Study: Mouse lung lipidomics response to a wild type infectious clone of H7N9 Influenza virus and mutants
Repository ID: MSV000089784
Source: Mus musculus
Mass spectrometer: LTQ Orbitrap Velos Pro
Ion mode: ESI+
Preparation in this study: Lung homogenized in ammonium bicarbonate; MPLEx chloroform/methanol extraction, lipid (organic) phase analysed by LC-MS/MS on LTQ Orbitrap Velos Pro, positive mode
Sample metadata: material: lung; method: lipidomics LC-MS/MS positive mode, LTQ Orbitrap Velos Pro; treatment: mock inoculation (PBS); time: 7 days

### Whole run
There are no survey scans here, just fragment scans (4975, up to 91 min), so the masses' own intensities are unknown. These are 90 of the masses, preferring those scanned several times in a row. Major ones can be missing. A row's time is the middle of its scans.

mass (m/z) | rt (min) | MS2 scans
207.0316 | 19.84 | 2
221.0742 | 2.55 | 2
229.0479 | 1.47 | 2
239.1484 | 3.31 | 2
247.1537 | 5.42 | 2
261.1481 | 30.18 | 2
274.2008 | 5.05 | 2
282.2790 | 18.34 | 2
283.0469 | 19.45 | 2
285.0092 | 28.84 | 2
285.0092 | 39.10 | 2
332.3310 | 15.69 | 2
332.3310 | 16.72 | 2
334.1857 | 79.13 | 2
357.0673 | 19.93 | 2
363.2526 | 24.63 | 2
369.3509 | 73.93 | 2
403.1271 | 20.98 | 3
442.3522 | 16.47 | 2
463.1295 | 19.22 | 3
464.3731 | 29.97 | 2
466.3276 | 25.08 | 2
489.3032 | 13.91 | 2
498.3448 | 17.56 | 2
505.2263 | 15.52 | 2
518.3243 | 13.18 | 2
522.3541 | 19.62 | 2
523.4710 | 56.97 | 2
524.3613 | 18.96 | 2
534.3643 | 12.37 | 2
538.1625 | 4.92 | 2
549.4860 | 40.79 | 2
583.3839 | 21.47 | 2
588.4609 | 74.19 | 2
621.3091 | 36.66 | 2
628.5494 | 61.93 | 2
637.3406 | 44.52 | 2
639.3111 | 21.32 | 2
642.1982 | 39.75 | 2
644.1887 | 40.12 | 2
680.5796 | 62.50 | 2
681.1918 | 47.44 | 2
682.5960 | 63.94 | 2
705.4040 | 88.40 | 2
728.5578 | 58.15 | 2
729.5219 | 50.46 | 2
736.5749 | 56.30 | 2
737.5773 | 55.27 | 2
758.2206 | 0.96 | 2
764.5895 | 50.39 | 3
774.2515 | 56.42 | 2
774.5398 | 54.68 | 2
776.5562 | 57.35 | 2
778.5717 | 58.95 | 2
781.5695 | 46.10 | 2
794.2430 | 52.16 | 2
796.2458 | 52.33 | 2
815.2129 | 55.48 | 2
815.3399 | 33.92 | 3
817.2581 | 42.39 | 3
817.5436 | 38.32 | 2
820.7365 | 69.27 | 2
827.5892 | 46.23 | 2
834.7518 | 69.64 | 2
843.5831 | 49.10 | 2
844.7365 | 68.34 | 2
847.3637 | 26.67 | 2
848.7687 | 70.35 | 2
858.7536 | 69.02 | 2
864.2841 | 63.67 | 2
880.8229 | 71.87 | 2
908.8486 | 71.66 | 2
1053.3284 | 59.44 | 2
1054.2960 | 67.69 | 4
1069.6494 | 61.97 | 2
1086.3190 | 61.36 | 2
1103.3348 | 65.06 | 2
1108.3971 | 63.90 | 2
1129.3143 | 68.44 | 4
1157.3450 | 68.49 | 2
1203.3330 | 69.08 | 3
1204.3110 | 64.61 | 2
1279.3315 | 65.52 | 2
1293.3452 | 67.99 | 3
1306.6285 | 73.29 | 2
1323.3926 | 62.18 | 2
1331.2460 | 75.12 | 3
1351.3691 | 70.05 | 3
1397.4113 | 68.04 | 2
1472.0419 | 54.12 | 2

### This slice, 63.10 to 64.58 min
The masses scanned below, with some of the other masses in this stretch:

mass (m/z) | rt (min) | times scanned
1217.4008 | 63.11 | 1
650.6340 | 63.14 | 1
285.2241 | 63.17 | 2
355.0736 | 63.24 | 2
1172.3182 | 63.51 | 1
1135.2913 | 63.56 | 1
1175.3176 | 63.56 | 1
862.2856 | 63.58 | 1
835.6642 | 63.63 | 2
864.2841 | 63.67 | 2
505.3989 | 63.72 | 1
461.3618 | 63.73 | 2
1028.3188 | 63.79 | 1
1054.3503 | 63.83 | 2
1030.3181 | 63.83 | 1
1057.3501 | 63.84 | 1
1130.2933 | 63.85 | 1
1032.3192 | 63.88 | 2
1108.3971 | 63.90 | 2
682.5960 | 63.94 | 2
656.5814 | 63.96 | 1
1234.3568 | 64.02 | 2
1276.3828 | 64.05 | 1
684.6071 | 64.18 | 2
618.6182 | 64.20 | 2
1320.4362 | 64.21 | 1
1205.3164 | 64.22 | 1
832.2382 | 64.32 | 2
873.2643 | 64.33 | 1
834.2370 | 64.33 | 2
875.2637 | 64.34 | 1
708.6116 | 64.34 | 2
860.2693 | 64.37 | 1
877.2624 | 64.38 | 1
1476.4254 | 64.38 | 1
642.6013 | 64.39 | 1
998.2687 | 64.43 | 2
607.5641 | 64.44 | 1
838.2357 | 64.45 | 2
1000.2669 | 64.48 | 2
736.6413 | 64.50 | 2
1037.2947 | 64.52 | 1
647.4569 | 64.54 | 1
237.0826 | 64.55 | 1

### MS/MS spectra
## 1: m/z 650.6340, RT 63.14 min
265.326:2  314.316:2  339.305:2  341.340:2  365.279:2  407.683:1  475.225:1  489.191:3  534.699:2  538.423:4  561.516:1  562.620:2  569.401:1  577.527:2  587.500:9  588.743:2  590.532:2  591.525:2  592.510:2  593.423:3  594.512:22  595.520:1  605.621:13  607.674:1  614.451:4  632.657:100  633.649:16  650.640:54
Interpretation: Likely inorganic or metal-containing ion.

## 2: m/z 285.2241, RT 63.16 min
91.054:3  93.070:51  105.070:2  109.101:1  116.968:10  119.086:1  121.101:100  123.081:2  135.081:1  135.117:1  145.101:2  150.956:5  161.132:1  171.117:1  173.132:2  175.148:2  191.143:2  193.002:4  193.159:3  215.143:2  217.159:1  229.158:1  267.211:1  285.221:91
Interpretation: Formula candidates: C17H33OS+ 0.45.

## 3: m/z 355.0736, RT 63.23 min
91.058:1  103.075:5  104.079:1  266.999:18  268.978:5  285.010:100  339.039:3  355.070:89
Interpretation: Likely siloxane background ion.

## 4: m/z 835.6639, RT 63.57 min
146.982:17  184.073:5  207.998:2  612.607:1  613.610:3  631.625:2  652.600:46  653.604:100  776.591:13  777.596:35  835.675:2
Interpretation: [M+Na]+ of SM 42:2;O2, C47H93N2O6P.
Peaks:
835.675 C47H93N2NaO6P+ (precursor)
776.591 C44H84NNaO6P+ (C3H9N lost)
146.982 C2H5NaO4P+

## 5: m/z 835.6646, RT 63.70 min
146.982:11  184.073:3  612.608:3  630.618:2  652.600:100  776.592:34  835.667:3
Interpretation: [M+Na]+ of SM 42:2;O2, C47H93N2O6P.
Peaks:
835.667 C47H93N2NaO6P+ (precursor)
776.592 C44H84NNaO6P+ (C3H9N lost)
146.982 C2H5NaO4P+

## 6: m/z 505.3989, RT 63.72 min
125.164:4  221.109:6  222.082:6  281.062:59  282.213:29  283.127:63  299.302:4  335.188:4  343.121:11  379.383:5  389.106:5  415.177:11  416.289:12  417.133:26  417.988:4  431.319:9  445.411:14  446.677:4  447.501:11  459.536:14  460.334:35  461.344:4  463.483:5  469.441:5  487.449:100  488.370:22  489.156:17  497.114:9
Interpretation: Likely siloxane background ion. A better scan would help confirm this.

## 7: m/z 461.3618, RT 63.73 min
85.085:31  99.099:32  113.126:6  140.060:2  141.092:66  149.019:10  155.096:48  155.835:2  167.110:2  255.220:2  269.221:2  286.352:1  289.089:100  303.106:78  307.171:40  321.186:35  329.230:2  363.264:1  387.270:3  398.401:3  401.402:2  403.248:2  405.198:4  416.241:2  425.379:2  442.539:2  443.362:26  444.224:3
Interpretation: Ion formula C29H49O4+; adduct and structure open. A better scan would help confirm this. Much of the strong signal is not assigned to this ion.

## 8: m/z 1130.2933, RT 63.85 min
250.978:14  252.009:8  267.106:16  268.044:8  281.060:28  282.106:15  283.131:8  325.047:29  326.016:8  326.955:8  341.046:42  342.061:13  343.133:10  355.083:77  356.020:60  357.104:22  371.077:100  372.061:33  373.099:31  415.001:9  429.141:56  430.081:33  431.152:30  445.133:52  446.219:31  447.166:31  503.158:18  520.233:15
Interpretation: Likely siloxane background ion. A better scan would help confirm this.

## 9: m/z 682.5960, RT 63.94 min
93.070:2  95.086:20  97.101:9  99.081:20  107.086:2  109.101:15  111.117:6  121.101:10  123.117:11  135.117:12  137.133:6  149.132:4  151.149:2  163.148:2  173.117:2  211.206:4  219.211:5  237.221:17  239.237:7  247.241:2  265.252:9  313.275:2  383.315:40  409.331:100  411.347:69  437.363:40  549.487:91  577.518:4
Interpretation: [M+NH4]+ of TG 38:1, C41H76O6 (rule-based lipid annotation). Only the total of carbons and double bonds is known.
Peaks:
577.518 C37H69O4+ (C4H11NO2 lost)
549.487 C35H65O4+ (C6H15NO2 lost)
437.363 C27H49O4+
411.347 C25H47O4+
409.331 C25H45O4+
383.315 C23H43O4+
265.252 C18H33O+
239.237 C16H31O+
237.221 C16H29O+
219.211 C16H27+
137.133 C10H17+
135.117 C10H15+
123.117 C9H15+
121.101 C9H13+
111.117 C8H15+
109.101 C8H13+
99.081 C6H11O+
97.101 C7H13+
95.086 C7H11+

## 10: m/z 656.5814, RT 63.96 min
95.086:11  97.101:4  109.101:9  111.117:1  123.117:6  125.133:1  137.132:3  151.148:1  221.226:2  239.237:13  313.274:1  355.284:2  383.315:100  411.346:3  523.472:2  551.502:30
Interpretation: Ion C39H78NO6+, likely [M+NH4]+ of C39H74O6; structure open.
Peaks:
551.502 C35H67O4+ (C4H11NO2 lost)
383.315 C23H43O4+
239.237 C16H31O+
123.117 C9H15+
109.101 C8H13+
95.086 C7H11+

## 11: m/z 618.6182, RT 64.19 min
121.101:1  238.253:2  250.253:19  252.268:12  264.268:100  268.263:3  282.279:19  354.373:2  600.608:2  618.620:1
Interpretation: ceramide; Cer 18:1;O2/23:0; C41H81NO3; [M+H-H2O]+.
Peaks:
618.620 C41H80NO2+ (precursor)
282.279 C18H36NO+
264.268 C18H34N+
252.268 C17H34N+
250.253 C17H32N+

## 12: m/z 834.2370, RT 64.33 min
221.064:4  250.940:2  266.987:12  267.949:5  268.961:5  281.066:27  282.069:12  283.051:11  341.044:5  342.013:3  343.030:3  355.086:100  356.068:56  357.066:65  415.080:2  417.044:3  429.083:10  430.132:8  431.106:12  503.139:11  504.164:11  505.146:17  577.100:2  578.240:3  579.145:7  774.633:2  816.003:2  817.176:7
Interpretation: Likely siloxane background ion. A better scan would help confirm this.

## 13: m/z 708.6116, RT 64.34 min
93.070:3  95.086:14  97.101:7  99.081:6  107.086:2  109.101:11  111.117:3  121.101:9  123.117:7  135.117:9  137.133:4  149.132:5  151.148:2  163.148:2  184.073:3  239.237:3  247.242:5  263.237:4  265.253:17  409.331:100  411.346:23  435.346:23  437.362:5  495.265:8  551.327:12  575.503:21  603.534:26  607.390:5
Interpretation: [M+NH4]+ of TG 40:2, C43H78O6 (rule-based lipid annotation).
Peaks:
603.534 C39H71O4+ (C4H11NO2 lost)
575.503 C37H67O4+ (C6H15NO2 lost)
437.362 C27H49O4+
435.346 C27H47O4+
411.346 C25H47O4+
409.331 C25H45O4+
265.253 C18H33O+
263.237 C18H31O+
247.242 C18H31+
149.132 C11H17+
135.117 C10H15+
123.117 C9H15+
121.101 C9H13+
109.101 C8H13+
99.081 C6H11O+
97.101 C7H13+
95.086 C7H11+

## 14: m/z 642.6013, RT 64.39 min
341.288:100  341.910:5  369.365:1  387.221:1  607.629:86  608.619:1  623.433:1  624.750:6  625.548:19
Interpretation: Tentative composition C39H80NO5+. Much of the strong signal is not assigned to this ion.

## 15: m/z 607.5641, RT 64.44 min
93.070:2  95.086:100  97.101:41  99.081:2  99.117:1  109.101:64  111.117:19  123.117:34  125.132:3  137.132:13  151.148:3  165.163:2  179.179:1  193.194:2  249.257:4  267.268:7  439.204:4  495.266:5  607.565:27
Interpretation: Ion formula C39H75O4+; adduct and structure open. Class: Glycerolipids.
Peaks:
607.565 C39H75O4+ (precursor)
267.268 C18H35O+
137.132 C10H17+
123.117 C9H15+
111.117 C8H15+
109.101 C8H13+
97.101 C7H13+
95.086 C7H11+

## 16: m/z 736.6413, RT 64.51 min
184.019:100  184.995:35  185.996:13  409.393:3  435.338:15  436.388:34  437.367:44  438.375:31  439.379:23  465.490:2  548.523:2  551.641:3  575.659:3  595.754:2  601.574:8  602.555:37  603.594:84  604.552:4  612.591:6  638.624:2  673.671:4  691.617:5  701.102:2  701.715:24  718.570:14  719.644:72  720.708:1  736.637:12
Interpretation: Tentative composition C45H86NO6+. A better scan would help confirm this.

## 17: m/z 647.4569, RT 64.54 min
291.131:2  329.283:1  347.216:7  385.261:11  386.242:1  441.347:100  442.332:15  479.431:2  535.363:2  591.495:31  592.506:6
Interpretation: [M+H]+ of C42H63O3P; best candidate, uncertain: Irgafos 168, CC(C)(C)c1ccc(OP(Oc2ccc(C(C)(C)C)cc2C(C)(C)C)Oc2ccc(C(C)(C)C)cc2C(C)(C)C)c(C(C)(C)C)c1. Class: Benzene and substituted derivatives. A better scan would help confirm this.
Peaks:
441.347 C26H50O3P+
Candidates for C42H63O3P [M+H]+, with the chance of each:
Irgafos 168, CC(C)(C)c1ccc(OP(Oc2ccc(C(C)(C)C)cc2C(C)(C)C)Oc2ccc(C(C)(C)C)cc2C(C)(C)C)c(C(C)(C)C)c1 53%
tris(3,5-ditert-butylphenyl) phosphite, CC(C)(C)c1cc(OP(Oc2cc(C(C)(C)C)cc(C(C)(C)C)c2)Oc2cc(C(C)(C)C)cc(C(C)(C)C)c2)cc(C(C)(C)C)c1 3%
other 44%

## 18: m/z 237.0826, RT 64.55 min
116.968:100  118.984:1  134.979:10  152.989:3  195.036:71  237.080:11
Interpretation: Likely inorganic or metal-containing ion.

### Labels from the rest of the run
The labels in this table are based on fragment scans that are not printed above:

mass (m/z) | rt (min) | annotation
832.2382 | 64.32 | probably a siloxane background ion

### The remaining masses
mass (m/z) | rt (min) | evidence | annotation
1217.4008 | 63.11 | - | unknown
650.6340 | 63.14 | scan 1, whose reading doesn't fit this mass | unknown
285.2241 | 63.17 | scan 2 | unknown
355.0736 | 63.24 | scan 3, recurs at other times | probably a siloxane background ion (perhaps background, or a peak's tail)
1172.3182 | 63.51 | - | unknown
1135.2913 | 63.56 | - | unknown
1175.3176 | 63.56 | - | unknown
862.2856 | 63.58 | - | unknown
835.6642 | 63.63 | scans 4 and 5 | SM 42:2;O2, C47H93N2O6P [M+Na]+
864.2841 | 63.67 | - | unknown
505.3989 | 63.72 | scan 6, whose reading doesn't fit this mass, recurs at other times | unknown (perhaps background, or a peak's tail)
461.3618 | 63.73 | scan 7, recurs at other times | probably C29H49O4+ (the spectrum may be mixed) (perhaps background, or a peak's tail)
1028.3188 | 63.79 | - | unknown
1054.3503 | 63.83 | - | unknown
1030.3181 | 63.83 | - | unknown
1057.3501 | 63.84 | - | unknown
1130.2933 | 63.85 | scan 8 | probably a siloxane background ion
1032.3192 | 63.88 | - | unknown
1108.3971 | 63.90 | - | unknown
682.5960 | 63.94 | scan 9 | TG 38:1, C41H76O6 [M+NH4]+
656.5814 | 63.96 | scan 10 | probably C39H74O6 [M+NH4]+
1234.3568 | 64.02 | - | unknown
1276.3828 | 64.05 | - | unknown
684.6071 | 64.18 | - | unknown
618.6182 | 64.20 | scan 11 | Cer 18:1;O2/23:0, C41H81NO3 [M+H-H2O]+
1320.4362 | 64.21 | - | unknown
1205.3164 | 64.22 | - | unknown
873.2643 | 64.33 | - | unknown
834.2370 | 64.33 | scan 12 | probably a siloxane background ion
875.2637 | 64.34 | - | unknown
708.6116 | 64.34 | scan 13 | TG 40:2, C43H78O6 [M+NH4]+
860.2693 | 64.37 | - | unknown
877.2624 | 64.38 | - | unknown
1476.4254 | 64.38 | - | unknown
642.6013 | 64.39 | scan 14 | tentatively C39H80NO5+ (the spectrum may be mixed)
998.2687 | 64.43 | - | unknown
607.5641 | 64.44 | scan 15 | C39H75O4+
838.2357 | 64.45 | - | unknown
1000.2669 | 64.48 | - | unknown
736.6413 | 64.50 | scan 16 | tentatively C45H86NO6+
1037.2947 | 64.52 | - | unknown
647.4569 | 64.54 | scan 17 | tentatively Irgafos 168, C42H63O3P [M+H]+, usually a lab contaminant
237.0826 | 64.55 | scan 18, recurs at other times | probably an inorganic or metal-containing ion (perhaps background, or a peak's tail)